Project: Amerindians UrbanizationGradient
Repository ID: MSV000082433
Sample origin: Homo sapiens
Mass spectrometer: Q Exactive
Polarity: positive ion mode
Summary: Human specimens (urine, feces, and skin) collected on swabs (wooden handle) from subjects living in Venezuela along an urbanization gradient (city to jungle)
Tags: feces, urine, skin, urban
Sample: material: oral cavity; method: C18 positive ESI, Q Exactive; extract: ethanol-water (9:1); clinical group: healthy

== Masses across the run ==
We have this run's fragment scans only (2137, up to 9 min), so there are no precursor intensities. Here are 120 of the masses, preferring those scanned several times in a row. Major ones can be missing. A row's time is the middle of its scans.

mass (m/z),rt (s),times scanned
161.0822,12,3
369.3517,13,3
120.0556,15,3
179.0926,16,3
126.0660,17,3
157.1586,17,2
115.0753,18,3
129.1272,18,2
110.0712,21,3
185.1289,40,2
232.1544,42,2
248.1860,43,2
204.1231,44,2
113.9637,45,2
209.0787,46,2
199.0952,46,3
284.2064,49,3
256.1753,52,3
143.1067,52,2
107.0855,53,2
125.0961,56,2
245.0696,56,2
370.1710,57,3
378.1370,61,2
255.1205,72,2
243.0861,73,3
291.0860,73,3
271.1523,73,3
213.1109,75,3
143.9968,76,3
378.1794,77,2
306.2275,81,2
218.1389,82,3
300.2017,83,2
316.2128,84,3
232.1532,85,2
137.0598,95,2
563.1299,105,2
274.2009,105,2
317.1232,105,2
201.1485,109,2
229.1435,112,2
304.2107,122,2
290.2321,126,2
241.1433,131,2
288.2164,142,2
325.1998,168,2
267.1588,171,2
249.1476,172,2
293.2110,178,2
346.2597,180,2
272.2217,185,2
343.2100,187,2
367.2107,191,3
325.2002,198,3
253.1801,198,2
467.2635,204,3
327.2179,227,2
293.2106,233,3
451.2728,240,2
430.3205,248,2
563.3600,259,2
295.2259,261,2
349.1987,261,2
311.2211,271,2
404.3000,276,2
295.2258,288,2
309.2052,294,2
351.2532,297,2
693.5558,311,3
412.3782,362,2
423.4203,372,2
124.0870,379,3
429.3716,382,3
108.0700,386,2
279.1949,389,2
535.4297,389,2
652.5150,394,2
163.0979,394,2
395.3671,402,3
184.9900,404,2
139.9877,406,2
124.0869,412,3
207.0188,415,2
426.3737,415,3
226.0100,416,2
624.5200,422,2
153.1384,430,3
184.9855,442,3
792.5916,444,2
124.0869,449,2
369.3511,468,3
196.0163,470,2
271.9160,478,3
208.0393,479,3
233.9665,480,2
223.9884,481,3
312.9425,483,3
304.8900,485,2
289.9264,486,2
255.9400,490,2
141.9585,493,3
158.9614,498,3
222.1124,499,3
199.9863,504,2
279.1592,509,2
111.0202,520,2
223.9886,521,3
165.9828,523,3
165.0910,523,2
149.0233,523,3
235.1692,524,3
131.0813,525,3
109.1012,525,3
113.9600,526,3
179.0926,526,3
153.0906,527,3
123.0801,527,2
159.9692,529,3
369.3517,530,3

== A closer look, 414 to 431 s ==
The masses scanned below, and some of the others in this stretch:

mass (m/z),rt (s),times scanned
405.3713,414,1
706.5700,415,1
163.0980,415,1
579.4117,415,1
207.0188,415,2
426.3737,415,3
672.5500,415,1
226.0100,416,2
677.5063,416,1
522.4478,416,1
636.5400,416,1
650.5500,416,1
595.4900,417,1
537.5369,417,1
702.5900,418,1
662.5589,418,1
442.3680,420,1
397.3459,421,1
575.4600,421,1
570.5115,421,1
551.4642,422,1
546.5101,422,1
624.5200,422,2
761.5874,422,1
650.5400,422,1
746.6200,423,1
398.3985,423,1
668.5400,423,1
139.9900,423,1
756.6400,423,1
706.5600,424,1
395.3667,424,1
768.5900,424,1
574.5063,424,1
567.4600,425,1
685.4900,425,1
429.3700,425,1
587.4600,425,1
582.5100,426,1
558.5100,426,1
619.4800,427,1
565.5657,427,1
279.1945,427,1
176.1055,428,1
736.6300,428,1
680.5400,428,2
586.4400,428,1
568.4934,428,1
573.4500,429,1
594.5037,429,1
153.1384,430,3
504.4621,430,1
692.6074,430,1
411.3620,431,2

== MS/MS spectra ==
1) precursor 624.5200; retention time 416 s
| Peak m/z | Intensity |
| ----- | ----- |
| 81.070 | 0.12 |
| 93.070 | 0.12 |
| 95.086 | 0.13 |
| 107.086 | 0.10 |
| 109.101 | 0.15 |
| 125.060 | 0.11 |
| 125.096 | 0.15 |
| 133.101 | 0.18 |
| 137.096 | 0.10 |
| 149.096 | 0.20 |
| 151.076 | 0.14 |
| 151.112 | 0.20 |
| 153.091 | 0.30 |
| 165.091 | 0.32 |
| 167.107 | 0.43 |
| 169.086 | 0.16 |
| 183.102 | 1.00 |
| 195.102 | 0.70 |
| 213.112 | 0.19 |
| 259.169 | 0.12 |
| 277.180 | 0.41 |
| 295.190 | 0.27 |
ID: Best ion formula, uncertain: C37H70NO6+.
Fragment ions: 295.190 C17H27O4+; 277.180 C17H25O3+; 259.169 C17H23O2+; 213.112 C11H17O4+; 195.102 C11H15O3+; 183.102 C10H15O3+; 169.086 C9H13O3+; 167.107 C10H15O2+; 165.091 C10H13O2+; 153.091 C9H13O2+; 151.112 C10H15O+; 151.076 C9H11O2+; 149.096 C10H13O+; 137.096 C9H13O+; 125.096 C8H13O+; 125.060 C7H9O2+; 109.101 C8H13+; 107.086 C8H11+; 95.086 C7H11+; 93.070 C7H9+; 81.070 C6H9+

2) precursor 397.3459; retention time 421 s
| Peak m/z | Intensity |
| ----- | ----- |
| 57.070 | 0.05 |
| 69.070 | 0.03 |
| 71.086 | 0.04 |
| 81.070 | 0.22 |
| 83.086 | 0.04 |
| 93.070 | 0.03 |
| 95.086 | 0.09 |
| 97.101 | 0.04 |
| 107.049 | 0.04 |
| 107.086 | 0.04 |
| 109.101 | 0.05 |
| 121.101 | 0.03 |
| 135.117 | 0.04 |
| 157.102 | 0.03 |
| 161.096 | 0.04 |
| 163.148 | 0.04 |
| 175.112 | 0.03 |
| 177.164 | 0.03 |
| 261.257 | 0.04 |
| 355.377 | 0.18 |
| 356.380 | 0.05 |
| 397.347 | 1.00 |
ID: Ion C28H45O+, likely [M+H]+ of C28H44O; structure open. Likely class: Steroids and steroid derivatives.
Possible structures for C28H44O [M+H]+ (probability): campesta-3,5-dien-7-one, CC(C)C(C)CCC(C)C1CCC2C3C(=O)C=C4C=CCCC4(C)C3CCC12C, p=10%; none of these, p=90%
Fragment ions: 397.347 precursor; 261.257 C19H33+; 177.164 C13H21+; 175.112 C12H15O+; 163.148 C12H19+; 161.096 C11H13O+; 157.102 C12H13+; 109.101 C8H13+; 107.086 C8H11+; 107.049 C7H7O+; 97.101 C7H13+; 95.086 C7H11+; 93.070 C7H9+; 83.086 C6H11+; 81.070 C6H9+; 71.086 C5H11+; 69.070 C5H9+; 57.070 C4H9+

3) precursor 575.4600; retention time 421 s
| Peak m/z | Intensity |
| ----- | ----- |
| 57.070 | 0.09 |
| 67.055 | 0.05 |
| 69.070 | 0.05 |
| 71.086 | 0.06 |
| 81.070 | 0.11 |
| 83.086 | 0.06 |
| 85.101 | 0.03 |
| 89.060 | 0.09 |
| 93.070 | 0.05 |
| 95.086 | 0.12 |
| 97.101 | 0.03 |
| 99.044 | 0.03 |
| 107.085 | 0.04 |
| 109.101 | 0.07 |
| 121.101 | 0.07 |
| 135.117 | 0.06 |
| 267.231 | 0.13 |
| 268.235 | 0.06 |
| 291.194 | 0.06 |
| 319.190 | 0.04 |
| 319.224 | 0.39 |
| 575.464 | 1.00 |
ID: Fragments with one fitting formula: 109.101 C8H13+, 107.085 C8H11+, 99.044 C5H7O2+, 97.101 C7H13+, 95.086 C7H11+, 93.070 C7H9+, 89.060 C4H9O2+, 85.101 C6H13+, 83.086 C6H11+, 81.070 C6H9+, 71.086 C5H11+, 69.070 C5H9+, 67.055 C5H7+, 57.070 C4H9+. Possible markers: 89.060 (polyethylene glycol unit). Formula: undetermined. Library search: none.

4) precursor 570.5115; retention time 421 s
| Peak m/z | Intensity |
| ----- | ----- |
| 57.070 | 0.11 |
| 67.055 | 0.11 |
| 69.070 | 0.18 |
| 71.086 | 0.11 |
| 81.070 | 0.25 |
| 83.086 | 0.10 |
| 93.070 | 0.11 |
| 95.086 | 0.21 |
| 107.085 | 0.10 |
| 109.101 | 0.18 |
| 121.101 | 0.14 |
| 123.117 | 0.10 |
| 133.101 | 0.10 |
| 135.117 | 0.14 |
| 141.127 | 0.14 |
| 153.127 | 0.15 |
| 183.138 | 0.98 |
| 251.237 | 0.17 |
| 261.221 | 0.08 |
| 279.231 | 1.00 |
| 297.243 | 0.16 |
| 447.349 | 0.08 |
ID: Ion C34H68NO5+, likely [M+NH4]+ of C34H64O5; structure open.
Fragment ions: 297.243 C18H33O3+; 279.231 C18H31O2+; 261.221 C18H29O+; 251.237 C17H31O+; 183.138 C11H19O2+; 153.127 C10H17O+; 141.127 C9H17O+; 123.117 C9H15+; 109.101 C8H13+; 107.085 C8H11+; 95.086 C7H11+; 93.070 C7H9+; 83.086 C6H11+; 81.070 C6H9+; 71.086 C5H11+; 69.070 C5H9+; 67.055 C5H7+; 57.070 C4H9+

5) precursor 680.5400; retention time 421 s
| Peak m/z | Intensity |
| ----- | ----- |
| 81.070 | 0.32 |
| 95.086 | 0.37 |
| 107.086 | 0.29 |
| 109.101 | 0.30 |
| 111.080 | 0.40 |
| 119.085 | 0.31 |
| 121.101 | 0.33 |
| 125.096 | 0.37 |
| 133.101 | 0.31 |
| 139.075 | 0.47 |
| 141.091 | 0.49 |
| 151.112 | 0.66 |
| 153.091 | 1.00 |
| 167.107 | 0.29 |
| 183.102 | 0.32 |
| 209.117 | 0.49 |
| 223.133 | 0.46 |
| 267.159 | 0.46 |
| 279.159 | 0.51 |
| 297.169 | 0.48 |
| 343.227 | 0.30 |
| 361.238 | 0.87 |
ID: Fragments with one fitting formula: 151.112 C10H15O+, 119.085 C9H11+, 109.101 C8H13+, 107.086 C8H11+, 95.086 C7H11+, 81.070 C6H9+. Tentative formulas, best first: C35H74N3O9+ 0.20. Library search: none.

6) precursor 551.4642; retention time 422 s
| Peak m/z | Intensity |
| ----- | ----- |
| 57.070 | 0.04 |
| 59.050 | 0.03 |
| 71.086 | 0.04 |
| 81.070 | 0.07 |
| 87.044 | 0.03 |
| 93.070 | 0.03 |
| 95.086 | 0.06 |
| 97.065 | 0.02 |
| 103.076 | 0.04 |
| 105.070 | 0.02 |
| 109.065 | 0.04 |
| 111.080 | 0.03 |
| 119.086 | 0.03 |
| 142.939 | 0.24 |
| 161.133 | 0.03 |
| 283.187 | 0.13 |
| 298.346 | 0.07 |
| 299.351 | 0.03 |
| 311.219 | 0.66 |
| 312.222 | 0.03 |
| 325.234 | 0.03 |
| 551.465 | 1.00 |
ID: Fragments with one fitting formula: 109.065 C7H9O+, 103.076 C5H11O2+, 95.086 C7H11+, 81.070 C6H9+, 71.086 C5H11+, 59.050 C3H7O+, 57.070 C4H9+. Formula: undetermined. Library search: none.

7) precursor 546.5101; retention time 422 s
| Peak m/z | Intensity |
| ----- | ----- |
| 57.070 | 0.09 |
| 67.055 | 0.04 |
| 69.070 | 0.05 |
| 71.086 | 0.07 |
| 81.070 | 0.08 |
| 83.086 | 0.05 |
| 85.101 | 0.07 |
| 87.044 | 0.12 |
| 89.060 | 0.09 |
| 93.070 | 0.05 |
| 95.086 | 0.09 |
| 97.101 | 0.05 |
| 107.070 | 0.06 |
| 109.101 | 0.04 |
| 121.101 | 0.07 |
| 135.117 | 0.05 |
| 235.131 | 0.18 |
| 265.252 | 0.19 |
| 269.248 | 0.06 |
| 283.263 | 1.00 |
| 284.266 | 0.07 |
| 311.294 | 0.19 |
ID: Tentative formulas, best first: C32H68NO5+ 0.63. Top candidate: [M+NH4]+ of C32H64O5. Under C32H68NO5+: fragment formulas: 283.263 C18H35O2+, 269.248 C17H33O2+, 265.252 C18H33O+, 109.101 C8H13+, 107.070 C4H11O3+, 97.101 C7H13+, 95.086 C7H11+, 93.070 C7H9+, 87.044 C4H7O2+, 85.101 C6H13+, 83.086 C6H11+, 81.070 C6H9+, 71.086 C5H11+, 69.070 C5H9+, 67.055 C5H7+, 57.070 C4H9+. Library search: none.

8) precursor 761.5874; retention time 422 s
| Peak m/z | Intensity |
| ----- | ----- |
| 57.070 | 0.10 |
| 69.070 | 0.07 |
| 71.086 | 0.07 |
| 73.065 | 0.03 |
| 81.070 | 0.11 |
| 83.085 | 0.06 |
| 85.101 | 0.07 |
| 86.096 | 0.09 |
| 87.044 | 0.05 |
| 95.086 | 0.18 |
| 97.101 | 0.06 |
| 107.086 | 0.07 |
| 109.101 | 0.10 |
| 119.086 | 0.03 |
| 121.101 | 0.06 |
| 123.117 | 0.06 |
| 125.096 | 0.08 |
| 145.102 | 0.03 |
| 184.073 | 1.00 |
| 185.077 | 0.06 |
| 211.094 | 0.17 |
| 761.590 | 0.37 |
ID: Fragments with one fitting formula: 123.117 C9H15+, 109.101 C8H13+, 107.086 C8H11+, 97.101 C7H13+, 95.086 C7H11+, 87.044 C4H7O2+, 86.096 C5H12N+, 85.101 C6H13+, 83.085 C6H11+, 81.070 C6H9+, 71.086 C5H11+, 69.070 C5H9+, 57.070 C4H9+. Formula: undetermined. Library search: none.

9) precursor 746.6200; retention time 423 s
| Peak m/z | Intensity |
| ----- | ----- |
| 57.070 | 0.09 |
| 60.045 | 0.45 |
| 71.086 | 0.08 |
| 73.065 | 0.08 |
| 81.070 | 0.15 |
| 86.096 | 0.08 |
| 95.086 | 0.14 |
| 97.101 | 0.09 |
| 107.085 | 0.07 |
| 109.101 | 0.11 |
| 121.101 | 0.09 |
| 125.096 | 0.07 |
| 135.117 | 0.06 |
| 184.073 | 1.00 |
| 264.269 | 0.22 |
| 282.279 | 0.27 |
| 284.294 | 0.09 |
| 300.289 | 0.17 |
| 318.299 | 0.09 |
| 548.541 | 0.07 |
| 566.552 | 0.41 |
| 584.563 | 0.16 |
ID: Fragments with one fitting formula: 109.101 C8H13+, 107.085 C8H11+, 97.101 C7H13+, 95.086 C7H11+, 86.096 C5H12N+, 81.070 C6H9+, 73.065 C4H9O+, 71.086 C5H11+, 60.045 C2H6NO+, 57.070 C4H9+. Tentative formulas, best first: C46H85NO4P+ 0.18. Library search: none.

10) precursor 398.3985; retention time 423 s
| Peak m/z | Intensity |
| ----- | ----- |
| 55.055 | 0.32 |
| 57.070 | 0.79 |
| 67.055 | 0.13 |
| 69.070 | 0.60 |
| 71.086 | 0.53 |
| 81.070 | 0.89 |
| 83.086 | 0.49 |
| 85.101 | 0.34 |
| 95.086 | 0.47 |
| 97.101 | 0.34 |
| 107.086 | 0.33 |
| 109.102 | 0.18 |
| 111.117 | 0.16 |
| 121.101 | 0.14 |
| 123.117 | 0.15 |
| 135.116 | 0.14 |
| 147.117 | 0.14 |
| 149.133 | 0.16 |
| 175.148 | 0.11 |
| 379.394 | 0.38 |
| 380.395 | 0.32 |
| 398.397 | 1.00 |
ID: Tentative formulas, best first: C25H52NO2+ 0.73. Top candidate: [M+H]+ of C25H51NO2. Under C25H52NO2+: fragments: 175.148 C13H19+, 149.133 C11H17+, 147.117 C11H15+, 123.117 C9H15+, 111.117 C8H15+, 109.102 C8H13+, 107.086 C8H11+, 97.101 C7H13+, 95.086 C7H11+, 85.101 C6H13+, 83.086 C6H11+, 81.070 C6H9+, 71.086 C5H11+, 69.070 C5H9+, 67.055 C5H7+, 57.070 C4H9+, 55.055 C4H7+. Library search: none.

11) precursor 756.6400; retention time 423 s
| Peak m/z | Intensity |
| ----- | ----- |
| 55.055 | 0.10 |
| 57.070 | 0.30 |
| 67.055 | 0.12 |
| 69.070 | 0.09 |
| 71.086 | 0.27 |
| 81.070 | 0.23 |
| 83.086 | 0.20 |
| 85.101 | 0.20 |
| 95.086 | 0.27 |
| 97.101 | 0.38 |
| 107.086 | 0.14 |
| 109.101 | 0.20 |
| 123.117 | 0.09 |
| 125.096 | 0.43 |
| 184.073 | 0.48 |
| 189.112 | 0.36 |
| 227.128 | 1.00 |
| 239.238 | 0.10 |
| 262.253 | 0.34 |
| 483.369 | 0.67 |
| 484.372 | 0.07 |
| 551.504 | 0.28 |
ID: Fragments with one fitting formula: 123.117 C9H15+, 109.101 C8H13+, 107.086 C8H11+, 97.101 C7H13+, 95.086 C7H11+, 85.101 C6H13+, 83.086 C6H11+, 81.070 C6H9+, 71.086 C5H11+, 69.070 C5H9+, 67.055 C5H7+, 57.070 C4H9+, 55.055 C4H7+. Formula: undetermined. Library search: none.

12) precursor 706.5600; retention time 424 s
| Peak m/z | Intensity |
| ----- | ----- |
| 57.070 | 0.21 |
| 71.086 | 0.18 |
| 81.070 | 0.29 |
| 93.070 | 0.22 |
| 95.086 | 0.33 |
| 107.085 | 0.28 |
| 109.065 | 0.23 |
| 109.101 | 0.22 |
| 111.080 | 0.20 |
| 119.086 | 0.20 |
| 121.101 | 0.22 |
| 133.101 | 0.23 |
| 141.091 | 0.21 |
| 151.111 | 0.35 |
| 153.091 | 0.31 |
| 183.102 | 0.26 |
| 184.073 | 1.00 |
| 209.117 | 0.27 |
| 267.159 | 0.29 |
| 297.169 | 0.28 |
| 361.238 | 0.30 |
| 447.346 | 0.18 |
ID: Fragments with one fitting formula: 141.091 C8H13O2+, 119.086 C9H11+, 109.101 C8H13+, 107.085 C8H11+, 95.086 C7H11+, 93.070 C7H9+, 81.070 C6H9+, 71.086 C5H11+, 57.070 C4H9+. Formula: undetermined. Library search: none.

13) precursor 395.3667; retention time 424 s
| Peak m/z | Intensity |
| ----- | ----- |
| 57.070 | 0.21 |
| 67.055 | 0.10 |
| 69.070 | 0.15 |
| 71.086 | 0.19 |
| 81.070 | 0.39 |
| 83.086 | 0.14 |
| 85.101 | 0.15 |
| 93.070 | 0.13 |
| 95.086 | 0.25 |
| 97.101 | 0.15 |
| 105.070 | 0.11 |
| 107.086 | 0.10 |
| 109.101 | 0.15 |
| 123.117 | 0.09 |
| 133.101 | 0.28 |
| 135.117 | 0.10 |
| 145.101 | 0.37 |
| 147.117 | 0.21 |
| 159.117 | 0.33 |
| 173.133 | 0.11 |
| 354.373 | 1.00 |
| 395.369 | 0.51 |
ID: Ion C29H47+, likely [M+H-2H2O]+ of C29H50O2; structure open. Likely class: Steroids and steroid derivatives. This scan alone may not settle the call.
Fragment ions: 395.369 precursor; 173.133 C13H17+; 159.117 C12H15+; 147.117 C11H15+; 145.101 C11H13+; 123.117 C9H15+; 109.101 C8H13+; 107.086 C8H11+; 105.070 C8H9+; 97.101 C7H13+; 95.086 C7H11+; 93.070 C7H9+; 85.101 C6H13+; 83.086 C6H11+; 81.070 C6H9+; 71.086 C5H11+; 69.070 C5H9+; 67.055 C5H7+; 57.070 C4H9+

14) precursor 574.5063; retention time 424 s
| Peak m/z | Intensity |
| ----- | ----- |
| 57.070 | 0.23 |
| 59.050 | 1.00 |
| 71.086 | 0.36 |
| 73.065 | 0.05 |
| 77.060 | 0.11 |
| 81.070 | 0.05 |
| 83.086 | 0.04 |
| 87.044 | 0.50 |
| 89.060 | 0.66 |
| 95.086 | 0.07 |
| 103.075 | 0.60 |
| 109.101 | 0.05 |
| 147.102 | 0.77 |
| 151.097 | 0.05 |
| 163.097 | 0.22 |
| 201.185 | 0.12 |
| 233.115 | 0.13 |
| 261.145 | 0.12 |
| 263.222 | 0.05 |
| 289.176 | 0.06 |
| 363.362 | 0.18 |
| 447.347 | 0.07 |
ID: Fragments with one fitting formula: 95.086 C7H11+, 89.060 C4H9O2+, 87.044 C4H7O2+, 81.070 C6H9+, 77.060 C3H9O2+, 71.086 C5H11+, 59.050 C3H7O+, 57.070 C4H9+. Possible markers: 89.060 (polyethylene glycol unit). Tentative formulas, best first: C33H68NO6+ 0.25. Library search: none.

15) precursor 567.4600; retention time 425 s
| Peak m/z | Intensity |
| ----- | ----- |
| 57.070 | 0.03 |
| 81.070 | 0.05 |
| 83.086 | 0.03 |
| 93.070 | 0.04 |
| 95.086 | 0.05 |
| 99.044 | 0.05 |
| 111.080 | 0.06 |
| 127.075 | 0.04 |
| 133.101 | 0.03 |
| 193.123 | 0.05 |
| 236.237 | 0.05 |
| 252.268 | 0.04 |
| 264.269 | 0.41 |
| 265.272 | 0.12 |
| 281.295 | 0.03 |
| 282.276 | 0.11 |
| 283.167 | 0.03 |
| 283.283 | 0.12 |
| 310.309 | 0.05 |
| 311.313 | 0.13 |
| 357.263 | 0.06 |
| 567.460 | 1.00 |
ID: Fragments with one fitting formula: 95.086 C7H11+, 93.070 C7H9+, 83.086 C6H11+, 81.070 C6H9+, 57.070 C4H9+. Formula: undetermined. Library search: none.

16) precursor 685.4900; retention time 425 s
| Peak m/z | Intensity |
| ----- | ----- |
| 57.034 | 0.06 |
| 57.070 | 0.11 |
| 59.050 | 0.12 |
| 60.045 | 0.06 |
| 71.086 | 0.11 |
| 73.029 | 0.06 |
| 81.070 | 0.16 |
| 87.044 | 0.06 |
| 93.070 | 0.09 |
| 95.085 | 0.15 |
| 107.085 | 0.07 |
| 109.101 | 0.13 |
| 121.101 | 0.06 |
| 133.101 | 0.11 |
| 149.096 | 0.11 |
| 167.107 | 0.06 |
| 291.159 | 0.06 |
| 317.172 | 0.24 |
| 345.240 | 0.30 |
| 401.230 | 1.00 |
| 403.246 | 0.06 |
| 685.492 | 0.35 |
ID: Fragments with one fitting formula: 149.096 C10H13O+, 109.101 C8H13+, 107.085 C8H11+, 95.085 C7H11+, 93.070 C7H9+, 87.044 C4H7O2+, 81.070 C6H9+, 73.029 C3H5O2+, 71.086 C5H11+, 60.045 C2H6NO+, 59.050 C3H7O+, 57.070 C4H9+, 57.034 C3H5O+. Tentative formulas, best first: C37H70N2O7P+ 0.09. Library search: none.

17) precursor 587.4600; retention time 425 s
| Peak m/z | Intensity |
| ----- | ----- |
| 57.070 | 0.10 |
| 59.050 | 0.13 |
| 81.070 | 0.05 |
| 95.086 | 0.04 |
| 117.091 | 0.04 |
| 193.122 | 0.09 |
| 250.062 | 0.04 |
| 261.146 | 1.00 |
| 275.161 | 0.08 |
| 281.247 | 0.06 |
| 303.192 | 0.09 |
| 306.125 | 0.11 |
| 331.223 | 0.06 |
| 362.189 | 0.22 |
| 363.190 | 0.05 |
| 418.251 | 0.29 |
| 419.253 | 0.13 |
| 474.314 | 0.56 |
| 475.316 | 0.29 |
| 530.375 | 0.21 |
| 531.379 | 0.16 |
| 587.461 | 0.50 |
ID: Fragments with one fitting formula: 81.070 C6H9+, 59.050 C3H7O+, 57.070 C4H9+. Formula: undetermined. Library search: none.

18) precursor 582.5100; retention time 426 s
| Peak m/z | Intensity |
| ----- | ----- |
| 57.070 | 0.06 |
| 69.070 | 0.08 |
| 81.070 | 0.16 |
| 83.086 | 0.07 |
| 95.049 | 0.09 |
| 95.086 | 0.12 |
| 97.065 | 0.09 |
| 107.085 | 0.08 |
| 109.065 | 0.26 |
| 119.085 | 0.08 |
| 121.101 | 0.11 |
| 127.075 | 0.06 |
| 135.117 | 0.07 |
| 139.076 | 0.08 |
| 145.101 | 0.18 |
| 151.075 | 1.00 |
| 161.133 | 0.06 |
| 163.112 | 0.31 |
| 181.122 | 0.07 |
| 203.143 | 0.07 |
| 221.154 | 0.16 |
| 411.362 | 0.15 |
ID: Tentative formulas, best first: C35H68NO5+ 0.86. Top candidate: [M+NH4]+ of C35H64O5. Under C35H68NO5+: peaks explained: 221.154 C14H21O2+, 203.143 C14H19O+, 181.122 C11H17O2+, 163.112 C11H15O+, 161.133 C12H17+, 151.075 C9H11O2+, 145.101 C11H13+, 139.076 C8H11O2+, 127.075 C7H11O2+, 119.085 C9H11+, 109.065 C7H9O+, 107.085 C8H11+, 97.065 C6H9O+, 95.086 C7H11+, 95.049 C6H7O+, 83.086 C6H11+, 81.070 C6H9+, 69.070 C5H9+, 57.070 C4H9+. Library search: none.

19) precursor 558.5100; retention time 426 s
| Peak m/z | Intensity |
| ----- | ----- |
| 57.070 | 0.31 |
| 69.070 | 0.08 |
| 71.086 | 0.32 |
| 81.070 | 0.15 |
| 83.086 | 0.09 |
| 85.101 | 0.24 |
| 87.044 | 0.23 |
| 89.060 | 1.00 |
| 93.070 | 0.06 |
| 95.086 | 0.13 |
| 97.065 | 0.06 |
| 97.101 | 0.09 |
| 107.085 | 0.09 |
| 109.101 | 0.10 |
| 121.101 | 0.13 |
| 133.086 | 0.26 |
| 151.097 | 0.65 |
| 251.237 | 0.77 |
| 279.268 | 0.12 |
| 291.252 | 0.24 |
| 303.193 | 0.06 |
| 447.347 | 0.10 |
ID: Ion C33H68NO5+, likely [M+NH4]+ of C33H64O5; structure open.
Fragment ions: 291.252 C16H35O4+; 279.268 C19H35O+; 251.237 C17H31O+; 151.097 C6H15O4+; 109.101 C8H13+; 107.085 C8H11+; 97.101 C7H13+; 97.065 C6H9O+; 95.086 C7H11+; 93.070 C7H9+; 87.044 C4H7O2+; 85.101 C6H13+; 83.086 C6H11+; 81.070 C6H9+; 71.086 C5H11+; 69.070 C5H9+; 57.070 C4H9+

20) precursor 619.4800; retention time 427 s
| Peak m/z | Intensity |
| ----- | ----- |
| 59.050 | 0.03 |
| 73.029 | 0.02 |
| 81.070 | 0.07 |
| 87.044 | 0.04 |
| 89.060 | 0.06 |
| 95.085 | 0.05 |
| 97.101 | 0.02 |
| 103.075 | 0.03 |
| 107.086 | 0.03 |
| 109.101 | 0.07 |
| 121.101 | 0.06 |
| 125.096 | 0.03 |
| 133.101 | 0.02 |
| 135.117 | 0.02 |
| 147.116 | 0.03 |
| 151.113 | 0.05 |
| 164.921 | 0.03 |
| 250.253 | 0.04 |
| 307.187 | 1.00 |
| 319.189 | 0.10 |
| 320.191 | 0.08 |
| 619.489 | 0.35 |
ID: Best ion formula, uncertain: C33H68N2O6P+. This scan alone may not settle the call.

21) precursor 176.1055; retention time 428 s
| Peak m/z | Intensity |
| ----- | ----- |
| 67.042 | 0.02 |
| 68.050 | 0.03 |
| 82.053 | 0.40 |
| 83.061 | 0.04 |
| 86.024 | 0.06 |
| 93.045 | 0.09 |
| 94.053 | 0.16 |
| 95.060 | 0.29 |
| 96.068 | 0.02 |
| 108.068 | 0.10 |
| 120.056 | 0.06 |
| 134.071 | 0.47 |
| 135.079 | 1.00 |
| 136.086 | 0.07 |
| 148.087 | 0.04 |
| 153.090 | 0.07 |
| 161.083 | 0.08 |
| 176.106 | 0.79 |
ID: Fragments with one fitting formula: 134.071 C7H8N3+, 120.056 C6H6N3+. Formula: undetermined. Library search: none.

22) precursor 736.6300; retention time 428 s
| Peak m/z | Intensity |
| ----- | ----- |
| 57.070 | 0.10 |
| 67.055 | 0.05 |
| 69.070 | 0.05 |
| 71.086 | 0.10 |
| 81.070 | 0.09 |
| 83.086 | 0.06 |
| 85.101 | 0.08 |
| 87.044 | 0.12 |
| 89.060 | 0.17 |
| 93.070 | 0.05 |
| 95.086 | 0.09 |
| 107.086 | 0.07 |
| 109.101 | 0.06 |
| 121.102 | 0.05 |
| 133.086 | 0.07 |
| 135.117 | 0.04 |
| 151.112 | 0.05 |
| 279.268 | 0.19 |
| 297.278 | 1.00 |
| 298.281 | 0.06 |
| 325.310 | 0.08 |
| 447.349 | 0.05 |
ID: Fragments with one fitting formula: 109.101 C8H13+, 107.086 C8H11+, 95.086 C7H11+, 89.060 C4H9O2+, 87.044 C4H7O2+, 85.101 C6H13+, 83.086 C6H11+, 81.070 C6H9+, 71.086 C5H11+, 57.070 C4H9+. Possible markers: 89.060 (polyethylene glycol unit). Tentative formulas, best first: C41H86NO9+ 0.43. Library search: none.

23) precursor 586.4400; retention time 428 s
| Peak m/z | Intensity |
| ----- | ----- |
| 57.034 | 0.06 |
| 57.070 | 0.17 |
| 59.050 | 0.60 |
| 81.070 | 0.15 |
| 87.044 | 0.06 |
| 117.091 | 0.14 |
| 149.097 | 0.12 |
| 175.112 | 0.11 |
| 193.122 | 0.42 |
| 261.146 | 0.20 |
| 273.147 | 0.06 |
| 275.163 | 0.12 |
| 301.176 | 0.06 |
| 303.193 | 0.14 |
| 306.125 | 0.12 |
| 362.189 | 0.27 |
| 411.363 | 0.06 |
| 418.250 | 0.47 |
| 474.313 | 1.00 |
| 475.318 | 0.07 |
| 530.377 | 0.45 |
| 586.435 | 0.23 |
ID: Best ion formula, uncertain: C36H61NO3P+. This scan alone may not settle the call.
Fragment ions: 586.435 precursor; 530.377 C32H53NO3P+ (loss of C4H8); 474.313 C28H45NO3P+; 418.250 C24H37NO3P+; 362.189 C20H29NO3P+; 306.125 C16H21NO3P+; 81.070 C6H9+; 57.070 C4H9+

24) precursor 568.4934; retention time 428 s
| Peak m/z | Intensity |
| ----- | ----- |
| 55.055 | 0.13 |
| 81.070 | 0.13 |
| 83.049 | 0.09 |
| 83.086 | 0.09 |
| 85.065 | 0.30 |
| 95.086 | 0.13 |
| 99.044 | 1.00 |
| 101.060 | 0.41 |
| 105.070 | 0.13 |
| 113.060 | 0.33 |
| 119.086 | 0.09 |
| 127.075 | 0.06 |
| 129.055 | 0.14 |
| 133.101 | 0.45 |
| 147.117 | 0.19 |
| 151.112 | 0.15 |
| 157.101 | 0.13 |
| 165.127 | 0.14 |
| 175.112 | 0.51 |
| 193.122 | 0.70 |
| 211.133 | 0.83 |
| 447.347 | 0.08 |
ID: Best ion formula, uncertain: C34H66NO5+. Likely class: Carboxylic acids and derivatives. This scan alone may not settle the call.
Fragment ions: 211.133 C12H19O3+; 193.122 C12H17O2+; 175.112 C12H15O+; 165.127 C11H17O+; 157.101 C12H13+; 151.112 C10H15O+; 147.117 C11H15+; 129.055 C6H9O3+; 127.075 C7H11O2+; 119.086 C9H11+; 113.060 C6H9O2+; 105.070 C8H9+; 101.060 C5H9O2+; 99.044 C5H7O2+; 95.086 C7H11+; 85.065 C5H9O+; 83.086 C6H11+; 83.049 C5H7O+; 81.070 C6H9+; 55.055 C4H7+

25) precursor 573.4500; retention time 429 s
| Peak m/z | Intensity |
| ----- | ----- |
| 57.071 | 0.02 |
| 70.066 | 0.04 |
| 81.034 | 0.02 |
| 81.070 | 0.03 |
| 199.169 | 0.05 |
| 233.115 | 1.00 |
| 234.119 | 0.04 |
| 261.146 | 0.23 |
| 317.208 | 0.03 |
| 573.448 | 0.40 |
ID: Best ion formula, uncertain: C34H62NaO5+. This ion alone may not settle the call.
Fragment ions: 573.448 precursor; 261.146 C14H22NaO3+; 233.115 C12H18NaO3+; 199.169 C12H23O2+

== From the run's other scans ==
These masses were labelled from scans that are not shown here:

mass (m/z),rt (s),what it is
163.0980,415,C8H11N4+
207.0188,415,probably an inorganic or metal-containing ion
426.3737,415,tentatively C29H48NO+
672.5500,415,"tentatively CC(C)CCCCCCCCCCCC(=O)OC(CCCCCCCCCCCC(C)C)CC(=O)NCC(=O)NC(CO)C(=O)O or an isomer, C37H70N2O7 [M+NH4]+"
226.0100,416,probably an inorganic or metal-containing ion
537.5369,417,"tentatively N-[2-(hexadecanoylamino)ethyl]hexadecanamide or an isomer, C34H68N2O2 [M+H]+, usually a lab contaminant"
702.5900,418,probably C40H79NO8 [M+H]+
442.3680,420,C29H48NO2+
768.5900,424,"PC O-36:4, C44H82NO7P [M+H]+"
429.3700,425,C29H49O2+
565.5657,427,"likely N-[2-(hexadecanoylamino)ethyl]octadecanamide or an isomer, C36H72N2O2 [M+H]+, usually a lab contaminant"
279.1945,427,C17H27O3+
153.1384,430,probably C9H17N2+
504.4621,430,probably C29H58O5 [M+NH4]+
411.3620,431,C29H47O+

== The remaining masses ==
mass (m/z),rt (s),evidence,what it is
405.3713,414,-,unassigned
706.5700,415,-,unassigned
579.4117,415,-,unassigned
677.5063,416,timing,probably [M+Na]+ of the molecule that gives 672.5500 (C37H70N2O7)
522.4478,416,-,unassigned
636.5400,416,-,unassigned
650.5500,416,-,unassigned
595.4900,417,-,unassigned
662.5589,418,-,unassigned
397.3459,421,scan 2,probably C28H44O [M+H]+
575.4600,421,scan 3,unassigned
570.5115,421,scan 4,probably C34H64O5 [M+NH4]+
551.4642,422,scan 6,unassigned
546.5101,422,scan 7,unassigned
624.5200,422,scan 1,tentatively C37H70NO6+
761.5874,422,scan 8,unassigned
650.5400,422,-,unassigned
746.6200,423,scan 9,unassigned
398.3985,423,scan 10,unassigned
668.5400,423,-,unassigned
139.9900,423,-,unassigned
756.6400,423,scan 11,unassigned
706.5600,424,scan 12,unassigned
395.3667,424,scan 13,probably C29H50O2 [M+H-2H2O]+
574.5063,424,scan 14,unassigned
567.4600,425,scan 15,unassigned
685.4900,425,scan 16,unassigned
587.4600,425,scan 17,unassigned
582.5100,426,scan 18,unassigned
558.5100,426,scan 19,probably C33H64O5 [M+NH4]+
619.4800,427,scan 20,tentatively C33H68N2O6P+
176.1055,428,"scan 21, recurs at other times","unassigned (perhaps background, or a peak's tail)"
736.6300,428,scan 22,unassigned
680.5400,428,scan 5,unassigned
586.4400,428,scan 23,tentatively C36H61NO3P+
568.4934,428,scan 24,tentatively C34H66NO5+
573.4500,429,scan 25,tentatively C34H62NaO5+
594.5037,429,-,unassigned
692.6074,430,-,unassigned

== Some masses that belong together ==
- At 415 s, 2 masses probably come from one molecule, tentatively CC(C)CCCCCCCCCCCC(=O)OC(CCCCCCCCCCCC(C)C)CC(=O)NCC(=O)NC(CO)C(=O)O or an isomer (C37H70N2O7): 672.5500 [M+NH4]+ and 677.5063 [M+Na]+.